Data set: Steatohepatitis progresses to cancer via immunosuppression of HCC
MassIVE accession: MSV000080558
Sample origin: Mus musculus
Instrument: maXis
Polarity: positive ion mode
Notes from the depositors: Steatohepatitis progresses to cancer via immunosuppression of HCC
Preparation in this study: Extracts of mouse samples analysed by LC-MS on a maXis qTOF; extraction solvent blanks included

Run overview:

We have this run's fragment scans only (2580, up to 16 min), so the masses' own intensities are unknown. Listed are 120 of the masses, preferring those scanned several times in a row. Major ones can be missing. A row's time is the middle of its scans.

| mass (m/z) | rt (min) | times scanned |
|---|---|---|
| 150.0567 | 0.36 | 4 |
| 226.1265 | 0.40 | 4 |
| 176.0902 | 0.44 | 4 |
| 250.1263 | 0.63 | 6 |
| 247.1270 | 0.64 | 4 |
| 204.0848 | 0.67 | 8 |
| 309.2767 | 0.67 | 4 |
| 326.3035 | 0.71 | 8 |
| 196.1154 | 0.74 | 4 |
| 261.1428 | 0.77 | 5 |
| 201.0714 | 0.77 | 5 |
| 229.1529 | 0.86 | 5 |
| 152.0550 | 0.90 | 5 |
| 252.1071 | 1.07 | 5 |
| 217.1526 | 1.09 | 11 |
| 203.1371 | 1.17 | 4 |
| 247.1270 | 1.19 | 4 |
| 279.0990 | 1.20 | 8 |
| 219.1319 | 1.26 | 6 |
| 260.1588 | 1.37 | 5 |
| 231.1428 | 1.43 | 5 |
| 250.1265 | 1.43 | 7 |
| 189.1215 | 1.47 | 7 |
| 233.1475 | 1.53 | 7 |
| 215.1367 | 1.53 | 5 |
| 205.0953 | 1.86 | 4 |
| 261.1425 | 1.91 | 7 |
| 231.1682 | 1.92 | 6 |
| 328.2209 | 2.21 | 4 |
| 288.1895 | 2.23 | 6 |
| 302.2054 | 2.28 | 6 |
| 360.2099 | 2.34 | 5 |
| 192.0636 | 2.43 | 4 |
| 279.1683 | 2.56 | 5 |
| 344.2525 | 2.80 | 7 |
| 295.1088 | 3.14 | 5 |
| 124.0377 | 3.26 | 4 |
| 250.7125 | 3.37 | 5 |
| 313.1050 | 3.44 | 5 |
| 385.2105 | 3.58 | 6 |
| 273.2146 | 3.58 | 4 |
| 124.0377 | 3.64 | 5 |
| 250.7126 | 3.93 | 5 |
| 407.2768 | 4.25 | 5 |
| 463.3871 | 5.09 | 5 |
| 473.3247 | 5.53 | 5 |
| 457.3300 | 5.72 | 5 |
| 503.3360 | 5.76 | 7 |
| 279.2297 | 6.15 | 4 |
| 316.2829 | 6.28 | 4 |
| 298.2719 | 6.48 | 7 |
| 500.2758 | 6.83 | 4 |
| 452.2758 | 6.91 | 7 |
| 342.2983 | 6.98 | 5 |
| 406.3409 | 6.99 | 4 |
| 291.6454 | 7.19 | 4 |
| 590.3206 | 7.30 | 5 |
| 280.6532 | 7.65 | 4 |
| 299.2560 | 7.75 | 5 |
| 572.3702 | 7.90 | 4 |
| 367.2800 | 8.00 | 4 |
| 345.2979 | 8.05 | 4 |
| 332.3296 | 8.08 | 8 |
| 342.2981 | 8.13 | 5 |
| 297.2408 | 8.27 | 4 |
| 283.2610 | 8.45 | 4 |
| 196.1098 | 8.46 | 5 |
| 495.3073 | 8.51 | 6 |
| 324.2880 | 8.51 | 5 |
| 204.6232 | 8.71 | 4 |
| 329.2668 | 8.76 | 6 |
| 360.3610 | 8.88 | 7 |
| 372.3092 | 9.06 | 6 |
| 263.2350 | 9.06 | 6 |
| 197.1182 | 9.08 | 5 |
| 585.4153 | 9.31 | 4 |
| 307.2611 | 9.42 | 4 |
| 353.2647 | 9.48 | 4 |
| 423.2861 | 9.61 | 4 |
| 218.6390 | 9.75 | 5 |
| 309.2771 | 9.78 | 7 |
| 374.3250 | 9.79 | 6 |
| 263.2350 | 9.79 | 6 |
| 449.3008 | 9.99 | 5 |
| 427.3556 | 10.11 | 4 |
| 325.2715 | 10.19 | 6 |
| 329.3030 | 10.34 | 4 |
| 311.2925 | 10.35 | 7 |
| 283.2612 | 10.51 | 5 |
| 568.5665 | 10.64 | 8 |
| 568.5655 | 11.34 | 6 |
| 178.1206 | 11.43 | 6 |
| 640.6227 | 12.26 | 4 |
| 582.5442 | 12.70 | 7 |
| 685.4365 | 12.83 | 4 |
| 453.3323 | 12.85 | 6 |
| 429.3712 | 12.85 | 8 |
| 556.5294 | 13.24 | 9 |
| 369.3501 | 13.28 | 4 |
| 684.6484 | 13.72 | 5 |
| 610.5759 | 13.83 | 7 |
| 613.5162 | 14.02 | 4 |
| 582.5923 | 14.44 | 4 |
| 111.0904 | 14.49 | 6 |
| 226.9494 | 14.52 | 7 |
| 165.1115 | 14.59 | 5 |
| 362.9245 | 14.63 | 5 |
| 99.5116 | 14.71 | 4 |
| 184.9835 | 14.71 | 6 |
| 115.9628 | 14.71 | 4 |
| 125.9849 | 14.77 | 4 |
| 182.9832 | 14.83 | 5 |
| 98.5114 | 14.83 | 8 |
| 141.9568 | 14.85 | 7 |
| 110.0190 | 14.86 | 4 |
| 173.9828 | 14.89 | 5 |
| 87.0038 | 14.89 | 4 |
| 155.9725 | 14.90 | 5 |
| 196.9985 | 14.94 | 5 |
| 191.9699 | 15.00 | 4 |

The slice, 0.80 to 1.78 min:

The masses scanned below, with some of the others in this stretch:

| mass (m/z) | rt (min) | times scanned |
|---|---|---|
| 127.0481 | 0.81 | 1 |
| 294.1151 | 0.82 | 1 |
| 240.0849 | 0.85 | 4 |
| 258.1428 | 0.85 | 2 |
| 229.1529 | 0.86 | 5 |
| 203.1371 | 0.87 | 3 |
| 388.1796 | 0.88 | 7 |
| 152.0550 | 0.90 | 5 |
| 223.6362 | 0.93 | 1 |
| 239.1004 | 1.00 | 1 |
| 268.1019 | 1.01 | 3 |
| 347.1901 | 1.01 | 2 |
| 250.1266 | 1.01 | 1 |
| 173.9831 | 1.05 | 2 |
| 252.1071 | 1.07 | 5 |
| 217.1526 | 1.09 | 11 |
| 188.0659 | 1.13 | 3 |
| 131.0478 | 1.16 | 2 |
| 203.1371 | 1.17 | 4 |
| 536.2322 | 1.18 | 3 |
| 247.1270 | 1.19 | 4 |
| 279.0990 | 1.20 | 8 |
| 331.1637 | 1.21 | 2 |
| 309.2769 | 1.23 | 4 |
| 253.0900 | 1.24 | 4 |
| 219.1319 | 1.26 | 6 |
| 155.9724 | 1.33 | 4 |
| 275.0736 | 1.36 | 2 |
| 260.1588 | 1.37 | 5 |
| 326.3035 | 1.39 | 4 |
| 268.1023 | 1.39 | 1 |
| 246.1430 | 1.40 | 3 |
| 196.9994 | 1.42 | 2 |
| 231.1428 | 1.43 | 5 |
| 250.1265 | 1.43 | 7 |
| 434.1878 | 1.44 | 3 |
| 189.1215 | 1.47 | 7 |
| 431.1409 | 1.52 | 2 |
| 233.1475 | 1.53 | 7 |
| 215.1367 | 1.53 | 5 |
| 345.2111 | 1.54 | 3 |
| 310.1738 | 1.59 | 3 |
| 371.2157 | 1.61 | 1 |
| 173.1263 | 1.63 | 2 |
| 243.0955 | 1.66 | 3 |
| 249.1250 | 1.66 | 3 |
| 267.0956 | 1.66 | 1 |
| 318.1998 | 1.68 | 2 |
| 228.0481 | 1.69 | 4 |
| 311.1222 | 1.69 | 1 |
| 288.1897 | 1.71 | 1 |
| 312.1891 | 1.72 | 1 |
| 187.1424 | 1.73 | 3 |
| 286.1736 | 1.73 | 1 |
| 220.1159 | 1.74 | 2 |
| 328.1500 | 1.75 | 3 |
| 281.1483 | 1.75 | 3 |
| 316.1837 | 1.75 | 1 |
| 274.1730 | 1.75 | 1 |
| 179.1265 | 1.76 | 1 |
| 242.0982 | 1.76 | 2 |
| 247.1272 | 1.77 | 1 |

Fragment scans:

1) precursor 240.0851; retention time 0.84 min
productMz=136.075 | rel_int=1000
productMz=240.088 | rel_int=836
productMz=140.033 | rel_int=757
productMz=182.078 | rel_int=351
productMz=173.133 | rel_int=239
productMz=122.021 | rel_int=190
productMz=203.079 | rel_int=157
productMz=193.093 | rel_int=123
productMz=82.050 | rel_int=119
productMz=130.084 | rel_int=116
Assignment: Formula candidates: C11H14NO5+ 0.78. Top candidate: [M+H]+ of C11H13NO5. Assuming C11H14NO5+: fragment formulas: 140.033 C6H6NO3+, 136.075 C8H10NO+.

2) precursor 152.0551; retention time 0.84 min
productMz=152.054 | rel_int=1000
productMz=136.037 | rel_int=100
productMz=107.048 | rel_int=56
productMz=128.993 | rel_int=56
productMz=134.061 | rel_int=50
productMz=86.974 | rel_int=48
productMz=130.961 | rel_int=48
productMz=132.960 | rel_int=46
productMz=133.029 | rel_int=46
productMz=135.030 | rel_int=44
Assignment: The ion is C5H6N5O+. This scan alone may not settle the call.

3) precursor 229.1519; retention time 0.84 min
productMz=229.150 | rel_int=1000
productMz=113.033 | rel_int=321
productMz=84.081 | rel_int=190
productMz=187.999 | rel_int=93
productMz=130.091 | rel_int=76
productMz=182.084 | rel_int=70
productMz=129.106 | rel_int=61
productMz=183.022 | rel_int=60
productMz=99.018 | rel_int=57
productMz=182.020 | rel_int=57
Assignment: Unassigned.

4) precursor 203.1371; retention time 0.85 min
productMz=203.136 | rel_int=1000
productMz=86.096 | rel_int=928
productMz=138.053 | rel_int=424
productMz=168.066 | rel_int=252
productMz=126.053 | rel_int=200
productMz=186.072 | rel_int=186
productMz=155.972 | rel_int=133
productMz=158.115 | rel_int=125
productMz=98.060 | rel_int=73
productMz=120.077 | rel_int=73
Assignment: Best ion formula, uncertain: C9H19N2O3+.
Peak formulas, by exact mass:
- 86.096 = C5H12N+
- 98.060 = C5H8NO+
- 126.053 = C6H8NO2+
- 158.115 = C8H16NO2+ (loss of CH3NO)
- 203.136 = C9H19N2O3+ precursor

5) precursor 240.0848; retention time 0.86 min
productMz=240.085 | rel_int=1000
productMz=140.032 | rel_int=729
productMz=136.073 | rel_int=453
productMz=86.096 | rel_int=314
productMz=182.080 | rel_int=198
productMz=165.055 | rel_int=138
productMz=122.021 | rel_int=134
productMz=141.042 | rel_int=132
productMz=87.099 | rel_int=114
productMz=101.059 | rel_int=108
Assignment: Best ion formula, uncertain: C11H14NO5+.
Peak formulas, by exact mass:
- 101.059 = C5H9O2+
- 140.032 = C6H6NO3+
- 182.080 = C9H12NO3+ (loss of C2H2O2)
- 240.085 = C11H14NO5+ precursor

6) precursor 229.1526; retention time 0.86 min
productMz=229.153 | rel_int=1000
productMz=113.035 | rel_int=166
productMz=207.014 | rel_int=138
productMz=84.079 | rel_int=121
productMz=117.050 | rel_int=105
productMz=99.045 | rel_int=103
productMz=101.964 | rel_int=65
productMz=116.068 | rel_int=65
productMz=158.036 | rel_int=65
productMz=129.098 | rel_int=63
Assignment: Best ion formula, uncertain: C11H21N2O3+. This scan alone may not settle the call.

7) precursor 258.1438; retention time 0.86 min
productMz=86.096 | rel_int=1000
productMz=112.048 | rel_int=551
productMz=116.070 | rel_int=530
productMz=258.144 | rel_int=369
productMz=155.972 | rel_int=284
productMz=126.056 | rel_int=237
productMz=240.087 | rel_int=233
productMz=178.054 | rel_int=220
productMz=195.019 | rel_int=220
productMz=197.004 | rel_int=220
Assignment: Best ion formula, uncertain: C11H20N3O4+. This ion alone may not settle the call.

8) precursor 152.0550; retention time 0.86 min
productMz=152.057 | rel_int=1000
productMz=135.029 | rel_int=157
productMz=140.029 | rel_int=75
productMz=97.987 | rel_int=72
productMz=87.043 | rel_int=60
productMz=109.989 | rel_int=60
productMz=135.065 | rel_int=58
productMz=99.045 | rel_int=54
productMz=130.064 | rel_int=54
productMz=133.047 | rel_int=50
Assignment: Best ion formula, uncertain: C5H6N5O+. This scan alone may not settle the call.

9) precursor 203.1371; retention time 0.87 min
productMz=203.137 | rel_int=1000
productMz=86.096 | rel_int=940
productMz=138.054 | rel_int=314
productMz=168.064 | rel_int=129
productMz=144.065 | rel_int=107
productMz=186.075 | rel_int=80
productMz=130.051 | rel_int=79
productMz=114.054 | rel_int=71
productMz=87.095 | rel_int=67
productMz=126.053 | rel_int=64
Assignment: C9H19N2O3+; most likely C9H18N2O3 as [M+H]+. No structure assigned.
Peak formulas, by exact mass:
- 86.096 = C5H12N+
- 114.054 = C5H8NO2+ (loss of C4H11NO)
- 126.053 = C6H8NO2+
- 144.065 = C6H10NO3+ (loss of C3H9N)
- 203.137 = C9H19N2O3+ precursor

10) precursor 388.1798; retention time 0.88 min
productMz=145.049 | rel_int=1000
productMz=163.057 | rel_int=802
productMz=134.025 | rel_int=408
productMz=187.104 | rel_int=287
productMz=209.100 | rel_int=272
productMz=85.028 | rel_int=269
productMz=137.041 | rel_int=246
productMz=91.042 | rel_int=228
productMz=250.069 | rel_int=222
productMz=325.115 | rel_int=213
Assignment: The ion is C14H30NO11+.

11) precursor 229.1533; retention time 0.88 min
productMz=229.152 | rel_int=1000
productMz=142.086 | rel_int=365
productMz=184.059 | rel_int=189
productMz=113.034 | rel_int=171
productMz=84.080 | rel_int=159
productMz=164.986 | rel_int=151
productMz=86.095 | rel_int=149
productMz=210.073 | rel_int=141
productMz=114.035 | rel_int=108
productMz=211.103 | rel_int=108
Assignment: Best ion formula, uncertain: C11H21N2O3+.

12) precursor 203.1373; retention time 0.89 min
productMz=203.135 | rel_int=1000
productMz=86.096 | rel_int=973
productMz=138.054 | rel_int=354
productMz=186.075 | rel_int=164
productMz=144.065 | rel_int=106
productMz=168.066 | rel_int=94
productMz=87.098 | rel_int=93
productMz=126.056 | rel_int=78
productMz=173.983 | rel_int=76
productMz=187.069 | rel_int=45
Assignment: C9H19N2O3+; most likely C9H18N2O3 as [M+H]+. No structure assigned. Likely class: Carboxylic acids and derivatives.
Structure candidates for C9H18N2O3 [M+H]+, most likely first:
- Leu-ala, CC(C)CC(N)C(=O)NC(C)C(=O)O: 0.18
- Ala-Ile, CCC(C)C(NC(=O)C(C)N)C(=O)O: 0.04
- not listed: 0.78
Peak formulas, by exact mass:
- 86.096 = C5H12N+
- 144.065 = C6H10NO3+ (loss of C3H9N)
- 203.135 = C9H19N2O3+ precursor

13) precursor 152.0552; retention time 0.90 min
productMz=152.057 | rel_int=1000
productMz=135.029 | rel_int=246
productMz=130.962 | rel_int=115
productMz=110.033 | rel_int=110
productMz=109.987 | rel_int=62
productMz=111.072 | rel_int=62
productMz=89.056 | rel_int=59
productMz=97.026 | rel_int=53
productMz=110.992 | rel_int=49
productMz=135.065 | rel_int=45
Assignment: Best ion formula, uncertain: C5H6N5O+.

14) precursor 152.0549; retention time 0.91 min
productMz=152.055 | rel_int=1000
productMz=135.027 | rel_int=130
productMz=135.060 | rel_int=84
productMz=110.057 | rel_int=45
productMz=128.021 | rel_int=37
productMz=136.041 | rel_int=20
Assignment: The ion is C5H6N5O+. This scan alone may not settle the call.

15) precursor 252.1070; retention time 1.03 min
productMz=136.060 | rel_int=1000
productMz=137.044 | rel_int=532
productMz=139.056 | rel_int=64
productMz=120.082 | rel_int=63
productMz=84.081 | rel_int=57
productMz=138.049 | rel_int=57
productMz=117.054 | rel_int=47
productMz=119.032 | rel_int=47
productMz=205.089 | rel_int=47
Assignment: Tentatively Deoxyadenosine, Nc1ncnc2c1ncn2C1CC(O)C(CO)O1 (C10H13N5O3, [M+H]+).
Structure candidates for C10H13N5O3 [M+H]+, most likely first:
- Deoxyadenosine, Nc1ncnc2c1ncn2C1CC(O)C(CO)O1: 0.57
- 5'-deoxyadenosine, CC1OC(n2cnc3c(N)ncnc32)C(O)C1O: 0.04
- cordycepin, Nc1ncnc2c1ncn2C1OC(CO)CC1O: 0.04
- not listed: 0.35
Peak formulas, by exact mass:
- 84.081 = C5H10N+
- 117.054 = C5H9O3+
- 136.060 = C5H6N5+
- 137.044 = C5H5N4O+

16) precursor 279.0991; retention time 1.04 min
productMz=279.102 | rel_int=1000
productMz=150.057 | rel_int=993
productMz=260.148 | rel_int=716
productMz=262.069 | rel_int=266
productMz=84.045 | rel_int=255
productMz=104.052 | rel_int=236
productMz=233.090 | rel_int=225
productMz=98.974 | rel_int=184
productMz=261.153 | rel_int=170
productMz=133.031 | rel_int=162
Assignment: Neutral losses: C5H7NO3 to 150.057. Fragments with one fitting formula: 84.045 C4H6NO+. Often a marker: 84.045 (glutamate or glutamine fragment); isomers are possible.

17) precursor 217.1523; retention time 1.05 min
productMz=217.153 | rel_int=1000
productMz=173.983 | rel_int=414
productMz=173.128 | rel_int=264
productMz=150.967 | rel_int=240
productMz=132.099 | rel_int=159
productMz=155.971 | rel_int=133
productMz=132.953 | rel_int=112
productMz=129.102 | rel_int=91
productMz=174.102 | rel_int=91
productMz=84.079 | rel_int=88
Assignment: The ion is C10H21N2O3+. This scan alone may not settle the call.

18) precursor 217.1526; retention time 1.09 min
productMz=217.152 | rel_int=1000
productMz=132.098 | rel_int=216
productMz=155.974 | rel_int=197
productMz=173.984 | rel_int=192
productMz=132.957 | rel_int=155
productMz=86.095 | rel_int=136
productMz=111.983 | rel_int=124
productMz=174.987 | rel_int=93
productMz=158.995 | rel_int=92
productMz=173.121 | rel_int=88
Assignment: The ion is C10H21N2O3+. This scan alone may not settle the call.

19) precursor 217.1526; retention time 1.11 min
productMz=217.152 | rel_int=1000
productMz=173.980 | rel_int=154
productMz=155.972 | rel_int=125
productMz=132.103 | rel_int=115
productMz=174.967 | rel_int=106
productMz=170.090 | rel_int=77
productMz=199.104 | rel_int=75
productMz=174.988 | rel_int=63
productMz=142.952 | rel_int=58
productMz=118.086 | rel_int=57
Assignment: The ion is C10H21N2O3+. This scan alone may not settle the call.

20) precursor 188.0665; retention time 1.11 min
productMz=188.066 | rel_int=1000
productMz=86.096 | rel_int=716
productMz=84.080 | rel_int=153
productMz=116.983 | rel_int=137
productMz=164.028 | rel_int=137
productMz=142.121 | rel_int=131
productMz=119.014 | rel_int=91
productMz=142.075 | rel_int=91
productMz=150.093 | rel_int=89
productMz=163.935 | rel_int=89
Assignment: The ion is C6H10N3O4+. This scan alone may not settle the call.

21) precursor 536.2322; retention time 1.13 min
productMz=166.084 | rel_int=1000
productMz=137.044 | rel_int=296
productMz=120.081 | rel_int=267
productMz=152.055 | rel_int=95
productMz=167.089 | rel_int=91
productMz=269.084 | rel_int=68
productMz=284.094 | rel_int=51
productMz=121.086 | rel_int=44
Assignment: Formula candidates: C23H38NO13+ 0.35. Fragments with one fitting formula: 120.081 C8H10N+. Often a marker: 120.081 (phenylalanine immonium); isomers are possible.

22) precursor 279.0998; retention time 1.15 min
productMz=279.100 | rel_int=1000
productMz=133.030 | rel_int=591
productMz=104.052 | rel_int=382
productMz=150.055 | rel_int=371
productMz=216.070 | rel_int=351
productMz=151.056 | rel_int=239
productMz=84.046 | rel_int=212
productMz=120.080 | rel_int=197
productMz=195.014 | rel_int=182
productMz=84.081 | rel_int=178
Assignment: Best ion formula, uncertain: C10H19N2O5S+.

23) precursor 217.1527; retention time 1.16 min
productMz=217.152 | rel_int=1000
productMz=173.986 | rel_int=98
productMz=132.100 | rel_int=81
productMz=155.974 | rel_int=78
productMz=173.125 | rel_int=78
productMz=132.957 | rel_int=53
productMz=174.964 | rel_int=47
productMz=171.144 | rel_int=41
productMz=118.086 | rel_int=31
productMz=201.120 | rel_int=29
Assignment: The ion is C10H21N2O3+. This scan alone may not settle the call.

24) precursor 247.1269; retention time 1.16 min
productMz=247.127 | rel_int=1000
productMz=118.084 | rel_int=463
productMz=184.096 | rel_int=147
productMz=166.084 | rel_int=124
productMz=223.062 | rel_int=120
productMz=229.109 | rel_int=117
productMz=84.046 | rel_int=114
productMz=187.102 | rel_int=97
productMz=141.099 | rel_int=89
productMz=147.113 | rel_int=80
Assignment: C10H19N2O5+; most likely C10H18N2O5 as [M+H]+. No structure assigned.

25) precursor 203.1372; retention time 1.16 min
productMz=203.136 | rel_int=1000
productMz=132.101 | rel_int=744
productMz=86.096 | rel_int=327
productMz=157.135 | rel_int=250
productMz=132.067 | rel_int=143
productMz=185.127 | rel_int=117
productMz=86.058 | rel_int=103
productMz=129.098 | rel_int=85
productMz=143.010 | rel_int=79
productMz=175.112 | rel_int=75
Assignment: C9H19N2O3+; most likely C9H18N2O3 as [M+H]+. No structure assigned.
Structure candidates for C9H18N2O3 [M+H]+, most likely first:
- Ala-Ile, CCC(C)C(NC(=O)C(C)N)C(=O)O: 0.19
- Ala-Leu, CC(C)CC(NC(=O)C(C)N)C(=O)O: 0.15
- H-Beta-Ala-Leu-OH, CC(C)CC(NC(=O)CCN)C(=O)O: 0.05
- not listed: 0.61
Peak formulas, by exact mass:
- 86.058 = C4H8NO+
- 86.096 = C5H12N+
- 132.101 = C6H14NO2+ (loss of C3H5NO)
- 185.127 = C9H17N2O2+ (loss of H2O)
- 203.136 = C9H19N2O3+ precursor

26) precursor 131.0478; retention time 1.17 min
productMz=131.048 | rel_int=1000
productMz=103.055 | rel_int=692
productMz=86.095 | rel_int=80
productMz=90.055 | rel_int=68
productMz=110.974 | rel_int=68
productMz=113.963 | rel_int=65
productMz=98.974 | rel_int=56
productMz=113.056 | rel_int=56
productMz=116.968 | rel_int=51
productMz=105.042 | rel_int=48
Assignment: Unknown.

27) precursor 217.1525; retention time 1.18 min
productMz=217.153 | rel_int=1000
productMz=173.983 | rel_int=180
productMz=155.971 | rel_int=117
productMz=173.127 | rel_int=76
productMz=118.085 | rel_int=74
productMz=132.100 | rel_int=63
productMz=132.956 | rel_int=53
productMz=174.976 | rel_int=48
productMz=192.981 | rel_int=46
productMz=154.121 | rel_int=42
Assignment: Best ion formula, uncertain: C10H21N2O3+. This scan alone may not settle the call.

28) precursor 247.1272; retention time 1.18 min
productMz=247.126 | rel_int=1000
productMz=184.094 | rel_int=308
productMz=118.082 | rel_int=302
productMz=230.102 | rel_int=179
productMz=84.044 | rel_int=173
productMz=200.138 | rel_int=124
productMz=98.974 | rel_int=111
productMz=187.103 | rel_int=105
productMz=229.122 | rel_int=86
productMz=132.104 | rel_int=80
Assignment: Best ion formula, uncertain: C10H19N2O5+.

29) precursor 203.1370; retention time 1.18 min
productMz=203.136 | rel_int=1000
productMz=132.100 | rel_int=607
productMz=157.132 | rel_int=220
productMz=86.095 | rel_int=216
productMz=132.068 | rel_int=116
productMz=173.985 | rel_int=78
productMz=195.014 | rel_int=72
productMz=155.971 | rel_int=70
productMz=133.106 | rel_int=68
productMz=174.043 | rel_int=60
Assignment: C9H19N2O3+; most likely C9H18N2O3 as [M+H]+. No structure assigned.
Structure candidates for C9H18N2O3 [M+H]+, most likely first:
- Ala-Ile, CCC(C)C(NC(=O)C(C)N)C(=O)O: 0.22
- Ala-Leu, CC(C)CC(NC(=O)C(C)N)C(=O)O: 0.17
- not listed: 0.61
Peak formulas, by exact mass:
- 86.095 = C5H12N+
- 132.100 = C6H14NO2+ (loss of C3H5NO)
- 157.132 = C8H17N2O+ (loss of CH2O2)
- 203.136 = C9H19N2O3+ precursor

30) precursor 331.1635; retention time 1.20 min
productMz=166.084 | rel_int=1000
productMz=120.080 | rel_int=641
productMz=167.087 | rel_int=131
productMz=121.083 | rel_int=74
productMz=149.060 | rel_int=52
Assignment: The ion is C18H23N2O4+.
Peak formulas, by exact mass:
- 120.080 = C8H10N+
- 149.060 = C9H9O2+
- 166.084 = C9H12NO2+

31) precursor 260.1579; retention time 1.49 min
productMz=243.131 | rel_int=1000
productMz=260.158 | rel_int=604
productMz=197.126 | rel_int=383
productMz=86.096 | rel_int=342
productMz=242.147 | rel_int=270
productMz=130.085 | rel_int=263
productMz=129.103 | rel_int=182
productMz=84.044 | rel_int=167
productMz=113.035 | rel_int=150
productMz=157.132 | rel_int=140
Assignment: Best ion formula, uncertain: C11H22N3O4+. Likely class: Carboxylic acids and derivatives.
Structure candidates, most likely first:
- Pyroglutamylleucine, CC(C)CC(NC(=O)C1CCC(=O)N1)C(=O)O as [M+NH4]+: 0.15
- CC(C)CC(NC(=O)CCC(N)C(N)=O)C(=O)O as [M+H]+ (in silico): 0.03
- not listed: 0.82
Peak formulas, by exact mass:
- 84.044 = C4H6NO+
- 86.096 = C5H12N+
- 130.085 = C6H12NO2+
- 157.132 = C8H17N2O+
- 197.126 = C10H17N2O2+ (loss of CH5NO2)
- 242.147 = C11H20N3O3+ (loss of H2O)
- 243.131 = C11H19N2O4+ (loss of NH3)
- 260.158 = C11H22N3O4+ precursor

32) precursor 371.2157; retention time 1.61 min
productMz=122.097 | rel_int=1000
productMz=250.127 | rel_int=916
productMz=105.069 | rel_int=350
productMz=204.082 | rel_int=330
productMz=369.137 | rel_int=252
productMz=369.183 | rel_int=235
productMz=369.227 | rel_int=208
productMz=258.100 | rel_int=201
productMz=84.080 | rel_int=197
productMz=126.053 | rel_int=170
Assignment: Fragments with one fitting formula: 122.097 C8H12N+, 105.069 C8H9+, 84.080 C5H10N+. Often a marker: 84.080 (lysine or pipecolate immonium); isomers are possible.

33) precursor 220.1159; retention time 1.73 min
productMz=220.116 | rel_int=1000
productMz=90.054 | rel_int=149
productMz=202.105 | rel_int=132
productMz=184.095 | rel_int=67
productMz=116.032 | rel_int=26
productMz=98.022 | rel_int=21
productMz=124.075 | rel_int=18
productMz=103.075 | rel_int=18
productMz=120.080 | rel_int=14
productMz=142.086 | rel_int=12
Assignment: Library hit: pantothenic acid; C9H17NO5; [M+H]+; CC(C)(CO)C(O)C(=O)NCCC(=O)O.
Peak formulas, by exact mass:
- 90.054 = C3H8NO2+
- 98.022 = C4H4NO2+
- 103.075 = C5H11O2+ (*C(O)C(C)(C)CO)
- 116.032 = C4H6NO3+ (*C(=O)NCCC(=O)O)
- 124.075 = C7H10NO+
- 142.086 = C7H12NO2+ (loss of C2H6O3)
- 184.095 = C9H14NO3+ (loss of 2 H2O)
- 202.105 = C9H16NO4+ (loss of H2O)
- 220.116 = C9H18NO5+ precursor

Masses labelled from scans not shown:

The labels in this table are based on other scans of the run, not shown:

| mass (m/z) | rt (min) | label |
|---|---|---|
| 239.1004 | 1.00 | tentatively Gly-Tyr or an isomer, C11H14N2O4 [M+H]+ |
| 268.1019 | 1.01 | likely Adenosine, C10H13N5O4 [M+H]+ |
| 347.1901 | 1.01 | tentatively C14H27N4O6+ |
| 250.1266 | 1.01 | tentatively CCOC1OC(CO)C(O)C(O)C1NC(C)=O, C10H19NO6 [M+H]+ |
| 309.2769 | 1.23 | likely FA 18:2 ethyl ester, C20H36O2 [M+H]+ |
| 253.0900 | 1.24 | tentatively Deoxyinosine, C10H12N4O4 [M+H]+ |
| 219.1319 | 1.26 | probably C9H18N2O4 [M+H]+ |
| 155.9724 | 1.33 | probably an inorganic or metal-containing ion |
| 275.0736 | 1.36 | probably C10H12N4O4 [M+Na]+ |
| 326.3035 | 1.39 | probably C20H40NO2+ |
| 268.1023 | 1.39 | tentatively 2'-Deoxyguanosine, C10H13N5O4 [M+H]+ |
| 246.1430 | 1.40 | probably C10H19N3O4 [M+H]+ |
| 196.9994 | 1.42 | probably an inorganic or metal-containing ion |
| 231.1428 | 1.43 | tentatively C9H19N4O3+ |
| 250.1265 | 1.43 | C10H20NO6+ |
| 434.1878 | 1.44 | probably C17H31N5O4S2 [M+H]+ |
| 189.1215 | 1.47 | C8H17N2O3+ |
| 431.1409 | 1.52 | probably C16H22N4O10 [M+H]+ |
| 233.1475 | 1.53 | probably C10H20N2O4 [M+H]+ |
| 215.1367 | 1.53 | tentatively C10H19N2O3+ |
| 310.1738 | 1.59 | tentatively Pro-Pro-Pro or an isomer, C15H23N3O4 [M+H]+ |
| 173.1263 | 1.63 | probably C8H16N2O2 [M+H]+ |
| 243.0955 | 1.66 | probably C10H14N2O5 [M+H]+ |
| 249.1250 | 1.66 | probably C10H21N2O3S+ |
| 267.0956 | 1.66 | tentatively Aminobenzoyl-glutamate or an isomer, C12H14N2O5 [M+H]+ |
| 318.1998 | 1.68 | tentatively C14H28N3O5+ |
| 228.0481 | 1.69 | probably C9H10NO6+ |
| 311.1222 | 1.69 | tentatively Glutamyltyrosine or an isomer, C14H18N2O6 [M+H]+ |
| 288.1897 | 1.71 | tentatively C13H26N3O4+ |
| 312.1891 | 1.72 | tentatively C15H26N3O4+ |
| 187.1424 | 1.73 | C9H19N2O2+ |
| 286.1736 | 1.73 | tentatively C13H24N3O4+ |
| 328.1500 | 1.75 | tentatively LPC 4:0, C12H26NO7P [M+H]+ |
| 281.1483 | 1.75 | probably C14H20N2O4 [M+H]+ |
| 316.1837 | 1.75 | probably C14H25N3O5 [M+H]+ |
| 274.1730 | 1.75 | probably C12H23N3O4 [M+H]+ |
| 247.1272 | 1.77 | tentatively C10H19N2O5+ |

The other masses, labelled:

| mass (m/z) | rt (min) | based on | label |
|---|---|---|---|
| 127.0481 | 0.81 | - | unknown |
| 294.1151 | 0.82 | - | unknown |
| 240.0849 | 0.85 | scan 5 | tentatively C11H14NO5+ |
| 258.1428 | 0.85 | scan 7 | tentatively C11H20N3O4+ |
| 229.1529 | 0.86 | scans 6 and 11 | tentatively C11H21N2O3+ |
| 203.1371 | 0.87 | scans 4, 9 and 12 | probably C9H18N2O3 [M+H]+ |
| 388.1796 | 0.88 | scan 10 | probably C14H30NO11+ |
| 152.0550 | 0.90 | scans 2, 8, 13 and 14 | probably C5H6N5O+ |
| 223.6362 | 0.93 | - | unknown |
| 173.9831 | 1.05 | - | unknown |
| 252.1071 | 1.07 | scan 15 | tentatively Deoxyadenosine, C10H13N5O3 [M+H]+ |
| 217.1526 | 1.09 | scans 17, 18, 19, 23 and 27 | probably C10H21N2O3+ |
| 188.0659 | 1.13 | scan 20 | probably C6H10N3O4+ |
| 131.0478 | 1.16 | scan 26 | unknown |
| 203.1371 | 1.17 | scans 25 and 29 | probably C9H18N2O3 [M+H]+ |
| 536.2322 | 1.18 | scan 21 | unknown |
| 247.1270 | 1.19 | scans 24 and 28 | probably C10H18N2O5 [M+H]+ |
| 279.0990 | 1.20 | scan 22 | tentatively C10H19N2O5S+ |
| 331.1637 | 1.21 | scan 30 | C18H23N2O4+ |
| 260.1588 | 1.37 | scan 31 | tentatively C11H22N3O4+ |
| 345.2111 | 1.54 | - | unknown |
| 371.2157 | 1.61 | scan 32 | unknown |
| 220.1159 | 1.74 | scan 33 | putatively pantothenic acid, C9H17NO5 [M+H]+ |
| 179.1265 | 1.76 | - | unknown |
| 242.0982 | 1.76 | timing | probably [M+Na]+ of the molecule that gives 220.1159 (putatively pantothenic acid) |

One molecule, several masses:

- At 1.74 min, 2 masses probably come from one molecule, putatively pantothenic acid (C9H17NO5): 220.1159 [M+H]+ and 242.0982 [M+Na]+.